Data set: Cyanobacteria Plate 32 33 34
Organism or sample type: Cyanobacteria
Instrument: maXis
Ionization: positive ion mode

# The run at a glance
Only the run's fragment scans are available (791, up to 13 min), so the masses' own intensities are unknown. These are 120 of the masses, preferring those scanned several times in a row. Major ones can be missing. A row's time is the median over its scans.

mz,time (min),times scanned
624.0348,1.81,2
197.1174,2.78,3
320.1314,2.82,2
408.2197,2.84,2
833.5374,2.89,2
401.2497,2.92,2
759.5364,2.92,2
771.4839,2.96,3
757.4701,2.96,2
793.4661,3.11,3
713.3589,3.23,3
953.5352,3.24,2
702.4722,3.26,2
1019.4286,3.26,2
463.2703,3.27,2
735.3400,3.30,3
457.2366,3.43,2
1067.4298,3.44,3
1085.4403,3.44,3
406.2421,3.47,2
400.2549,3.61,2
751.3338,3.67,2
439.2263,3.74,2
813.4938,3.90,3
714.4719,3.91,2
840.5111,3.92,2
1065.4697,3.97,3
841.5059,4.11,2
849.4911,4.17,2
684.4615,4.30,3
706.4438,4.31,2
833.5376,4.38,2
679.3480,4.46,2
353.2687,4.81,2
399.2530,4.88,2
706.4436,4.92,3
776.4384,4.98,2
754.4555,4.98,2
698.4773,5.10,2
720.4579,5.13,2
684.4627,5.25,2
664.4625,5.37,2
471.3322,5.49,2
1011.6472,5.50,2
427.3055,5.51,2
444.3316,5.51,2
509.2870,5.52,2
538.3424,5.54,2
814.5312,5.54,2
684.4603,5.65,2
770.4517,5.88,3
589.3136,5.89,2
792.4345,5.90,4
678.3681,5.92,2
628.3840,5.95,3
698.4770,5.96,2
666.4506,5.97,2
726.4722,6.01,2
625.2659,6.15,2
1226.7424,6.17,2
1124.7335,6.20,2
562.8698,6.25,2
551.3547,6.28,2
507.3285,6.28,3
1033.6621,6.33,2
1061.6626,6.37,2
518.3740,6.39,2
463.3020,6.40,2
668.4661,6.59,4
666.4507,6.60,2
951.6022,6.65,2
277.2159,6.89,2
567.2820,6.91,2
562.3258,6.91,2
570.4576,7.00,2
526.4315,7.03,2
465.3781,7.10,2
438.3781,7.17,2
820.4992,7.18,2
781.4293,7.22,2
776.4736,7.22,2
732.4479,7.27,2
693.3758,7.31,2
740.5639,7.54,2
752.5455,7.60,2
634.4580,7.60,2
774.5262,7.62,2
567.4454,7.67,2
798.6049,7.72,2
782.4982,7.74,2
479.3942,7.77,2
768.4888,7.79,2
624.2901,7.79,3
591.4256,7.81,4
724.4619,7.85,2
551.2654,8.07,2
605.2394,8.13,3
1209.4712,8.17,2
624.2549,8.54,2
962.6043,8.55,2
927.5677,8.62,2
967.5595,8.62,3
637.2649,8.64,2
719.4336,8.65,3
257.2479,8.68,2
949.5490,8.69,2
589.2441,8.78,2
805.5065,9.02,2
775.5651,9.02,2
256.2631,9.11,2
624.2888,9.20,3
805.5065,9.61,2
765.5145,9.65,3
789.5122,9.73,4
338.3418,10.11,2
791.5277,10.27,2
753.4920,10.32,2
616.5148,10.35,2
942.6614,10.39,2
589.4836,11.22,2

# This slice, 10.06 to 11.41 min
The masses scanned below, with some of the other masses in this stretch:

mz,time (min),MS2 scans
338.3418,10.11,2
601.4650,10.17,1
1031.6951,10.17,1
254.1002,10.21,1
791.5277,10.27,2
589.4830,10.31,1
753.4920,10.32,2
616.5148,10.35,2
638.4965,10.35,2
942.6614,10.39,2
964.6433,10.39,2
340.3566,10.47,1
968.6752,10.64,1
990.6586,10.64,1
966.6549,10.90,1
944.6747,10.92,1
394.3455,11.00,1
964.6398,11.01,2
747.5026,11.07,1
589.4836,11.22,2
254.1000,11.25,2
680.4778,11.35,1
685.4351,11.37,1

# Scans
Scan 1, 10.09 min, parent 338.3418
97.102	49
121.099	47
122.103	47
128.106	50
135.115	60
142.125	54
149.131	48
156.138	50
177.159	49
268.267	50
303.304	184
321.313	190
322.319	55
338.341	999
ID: Probably FA 22:1 amide, C22H43NO, as [M+H]+.

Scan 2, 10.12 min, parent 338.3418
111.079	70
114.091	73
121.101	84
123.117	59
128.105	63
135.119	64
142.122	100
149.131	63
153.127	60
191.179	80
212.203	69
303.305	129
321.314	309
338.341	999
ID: A weak lead: FA 22:1 amide, C22H43NO, [M+H]+.
Peak formulas, by exact mass:
338.341 = C22H44NO+ precursor
321.314 = C22H41O+
303.305 = C22H39+
153.127 = C10H17O+
142.122 = C8H16NO+
123.117 = C9H15+
121.101 = C9H13+
114.091 = C6H12NO+
111.079 = C7H11O+

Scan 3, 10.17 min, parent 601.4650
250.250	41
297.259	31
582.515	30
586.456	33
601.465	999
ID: The ion is C32H66NaO8+. Another ion of the same compound would help confirm this.

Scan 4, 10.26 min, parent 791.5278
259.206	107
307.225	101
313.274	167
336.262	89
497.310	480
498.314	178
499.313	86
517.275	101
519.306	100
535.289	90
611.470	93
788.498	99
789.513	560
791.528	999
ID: No confident formula. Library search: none.

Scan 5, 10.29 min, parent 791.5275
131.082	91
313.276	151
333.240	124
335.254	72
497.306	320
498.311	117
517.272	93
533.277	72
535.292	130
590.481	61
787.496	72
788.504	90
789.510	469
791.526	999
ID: No confident formula. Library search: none.

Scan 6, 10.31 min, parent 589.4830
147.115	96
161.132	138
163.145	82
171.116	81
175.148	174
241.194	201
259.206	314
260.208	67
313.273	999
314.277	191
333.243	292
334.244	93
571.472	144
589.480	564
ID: C37H65O5+; most likely C37H64O5 as [M+H]+. No structure assigned. Likely class: Glycerolipids.
Peak formulas, by exact mass:
589.480 = C37H65O5+ precursor
571.472 = C37H63O4+
333.243 = C21H33O3+
313.273 = C19H37O3+
259.206 = C18H27O+
241.194 = C18H25+
175.148 = C13H19+
171.116 = C13H15+
161.132 = C12H17+

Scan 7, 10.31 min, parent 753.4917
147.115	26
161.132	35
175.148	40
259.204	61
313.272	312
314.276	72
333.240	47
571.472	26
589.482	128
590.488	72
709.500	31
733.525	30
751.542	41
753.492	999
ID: Tentative composition C38H74O12P+. A better scan would help confirm this.
Peak formulas, by exact mass:
753.492 = C38H74O12P+ precursor
709.500 = C37H74O10P+
590.488 = C37H66O5+•
589.482 = C37H65O5+
571.472 = C37H63O4+
313.272 = C19H37O3+
259.204 = C18H27O+
175.148 = C13H19+
161.132 = C12H17+

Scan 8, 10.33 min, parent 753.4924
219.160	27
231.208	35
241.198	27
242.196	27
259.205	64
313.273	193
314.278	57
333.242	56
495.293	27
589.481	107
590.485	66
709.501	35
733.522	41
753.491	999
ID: Tentative composition C38H74O12P+.
Peak formulas, by exact mass:
753.491 = C38H74O12P+ precursor
709.501 = C37H74O10P+
590.485 = C37H67O3P+•
589.481 = C37H65O5+
333.242 = C21H33O3+
313.273 = C19H37O3+
259.205 = C18H27O+
219.160 = C11H23O4+

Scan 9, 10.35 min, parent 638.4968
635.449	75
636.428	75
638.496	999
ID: The ion is C35H69NNaO7+. Another ion of the same compound would help confirm this.

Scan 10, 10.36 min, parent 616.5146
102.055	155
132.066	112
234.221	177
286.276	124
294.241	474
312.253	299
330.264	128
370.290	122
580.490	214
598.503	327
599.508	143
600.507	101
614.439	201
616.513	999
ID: C35H70NO7+; most likely C35H69NO7 as [M+H]+. No structure assigned.
Peak formulas, by exact mass:
616.513 = C35H70NO7+ precursor
598.503 = C35H68NO6+
580.490 = C35H66NO5+
330.264 = C18H36NO4+
312.253 = C18H34NO3+
294.241 = C18H32NO2+
286.276 = C17H36NO2+
234.221 = C16H28N+
132.066 = C5H10NO3+
102.055 = C4H8NO2+

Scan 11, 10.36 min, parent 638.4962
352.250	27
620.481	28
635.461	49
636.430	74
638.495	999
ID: Comes out with scan 10, and together they fit one molecule, C35H69NO7, as [M+H]+ there and [M+Na]+ here. That would make the ion C35H69NNaO7+.

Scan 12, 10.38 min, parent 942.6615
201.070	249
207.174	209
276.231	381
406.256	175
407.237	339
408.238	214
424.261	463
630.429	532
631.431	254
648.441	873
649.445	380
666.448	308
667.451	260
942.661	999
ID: No confident formula. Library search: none.

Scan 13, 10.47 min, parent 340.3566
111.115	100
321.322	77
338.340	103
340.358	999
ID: Tentative composition C22H46NO+. A better scan would help confirm this.

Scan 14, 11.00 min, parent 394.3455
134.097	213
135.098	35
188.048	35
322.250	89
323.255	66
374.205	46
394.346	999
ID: The ion is C28H44N+. A better scan would help confirm this.

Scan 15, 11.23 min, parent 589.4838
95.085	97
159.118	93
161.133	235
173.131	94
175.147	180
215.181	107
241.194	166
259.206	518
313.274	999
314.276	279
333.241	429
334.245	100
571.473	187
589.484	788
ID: C37H65O5+; most likely C37H64O5 as [M+H]+. No structure assigned.
Peak formulas, by exact mass:
589.484 = C37H65O5+ precursor
571.473 = C37H63O4+
333.241 = C21H33O3+
313.274 = C19H37O3+
259.206 = C18H27O+
241.194 = C18H25+
215.181 = C16H23+
175.147 = C13H19+
161.133 = C12H17+
159.118 = C12H15+
95.085 = C7H11+

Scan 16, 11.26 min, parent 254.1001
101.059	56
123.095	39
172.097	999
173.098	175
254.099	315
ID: C10H17NNaO5+; most likely C10H17NO5 as [M+Na]+. No structure assigned. Likely class: Carboxylic acids and derivatives.
Possible structures for C10H17NO5 [M+Na]+ (probability):
2-[acetyl(2-acetyloxyethyl)amino]ethyl acetate, CC(=O)OCCN(CCOC(C)=O)C(C)=O, p=0.42
(2-acetamido-3-acetyloxybutyl) acetate, CC(=O)NC(COC(C)=O)C(C)OC(C)=O, p=0.04
CC(=O)OCC(COC(C)=O)N(C)C(C)=O (in silico), p=0.03
something else, p=0.51
Peak formulas, by exact mass:
254.099 = C10H17NNaO5+ precursor
172.097 = C8H14NO3+
101.059 = C5H9O2+

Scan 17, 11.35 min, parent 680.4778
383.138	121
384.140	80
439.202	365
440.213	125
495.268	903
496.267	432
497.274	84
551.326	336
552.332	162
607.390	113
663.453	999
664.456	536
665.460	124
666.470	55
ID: [M+NH4]+ of C42H63O4P, probably Tris(2,4-di-tert-butylphenyl)phosphate, CC(C)(C)c1ccc(OP(=O)(Oc2ccc(C(C)(C)C)cc2C(C)(C)C)Oc2ccc(C(C)(C)C)cc2C(C)(C)C)c(C(C)(C)C)c1.
Possible structures for C42H63O4P [M+NH4]+ (probability):
Tris(2,4-di-tert-butylphenyl)phosphate, CC(C)(C)c1ccc(OP(=O)(Oc2ccc(C(C)(C)C)cc2C(C)(C)C)Oc2ccc(C(C)(C)C)cc2C(C)(C)C)c(C(C)(C)C)c1, p=0.78
something else, p=0.22
Peak formulas, by exact mass:
663.453 = C42H64O4P+
607.390 = C38H56O4P+
552.332 = C34H49O4P+•
551.326 = C34H48O4P+
495.268 = C30H40O4P+
440.213 = C26H33O4P+•
439.202 = C26H32O4P+

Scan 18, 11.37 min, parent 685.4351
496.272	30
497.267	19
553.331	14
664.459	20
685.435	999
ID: Elutes with scan 17, and together they fit one molecule, C42H63O4P, as [M+NH4]+ there and [M+Na]+ here. That would make the ion C42H63NaO4P+.

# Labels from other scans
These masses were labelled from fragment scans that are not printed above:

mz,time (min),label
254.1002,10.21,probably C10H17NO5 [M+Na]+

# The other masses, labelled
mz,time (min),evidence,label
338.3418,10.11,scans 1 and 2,"likely FA 22:1 amide, C22H43NO [M+H]+, usually a lab contaminant"
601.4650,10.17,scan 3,probably C32H66NaO8+
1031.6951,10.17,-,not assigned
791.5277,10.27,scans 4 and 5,not assigned
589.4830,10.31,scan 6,probably C37H64O5 [M+H]+
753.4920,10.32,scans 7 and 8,tentatively C38H74O12P+
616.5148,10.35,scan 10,probably C35H69NO7 [M+H]+
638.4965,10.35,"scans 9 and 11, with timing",probably [M+Na]+ of the molecule that gives 616.5148 (C35H69NO7)
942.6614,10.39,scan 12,not assigned
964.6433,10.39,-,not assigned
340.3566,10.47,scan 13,tentatively C22H46NO+
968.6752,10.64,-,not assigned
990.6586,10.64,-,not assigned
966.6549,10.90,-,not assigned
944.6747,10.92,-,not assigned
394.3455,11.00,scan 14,probably C28H44N+
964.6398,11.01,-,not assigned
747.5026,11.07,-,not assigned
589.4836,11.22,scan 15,probably C37H64O5 [M+H]+
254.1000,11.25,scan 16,probably C10H17NO5 [M+Na]+
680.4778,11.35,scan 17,"likely Tris(2,4-di-tert-butylphenyl)phosphate, C42H63O4P [M+NH4]+, usually a lab contaminant"
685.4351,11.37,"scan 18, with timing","probably [M+Na]+ of the molecule that gives 680.4778 (likely Tris(2,4-di-tert-butylphenyl)phosphate), usually a lab contaminant"

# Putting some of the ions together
- At 10.35 min, 2 masses probably come from one molecule, C35H69NO7: 616.5148 [M+H]+ and 638.4965 [M+Na]+.
- At 11.35 min, 2 masses probably come from one molecule, likely Tris(2,4-di-tert-butylphenyl)phosphate (C42H63O4P), usually a lab contaminant: 680.4778 [M+NH4]+ and 685.4351 [M+Na]+.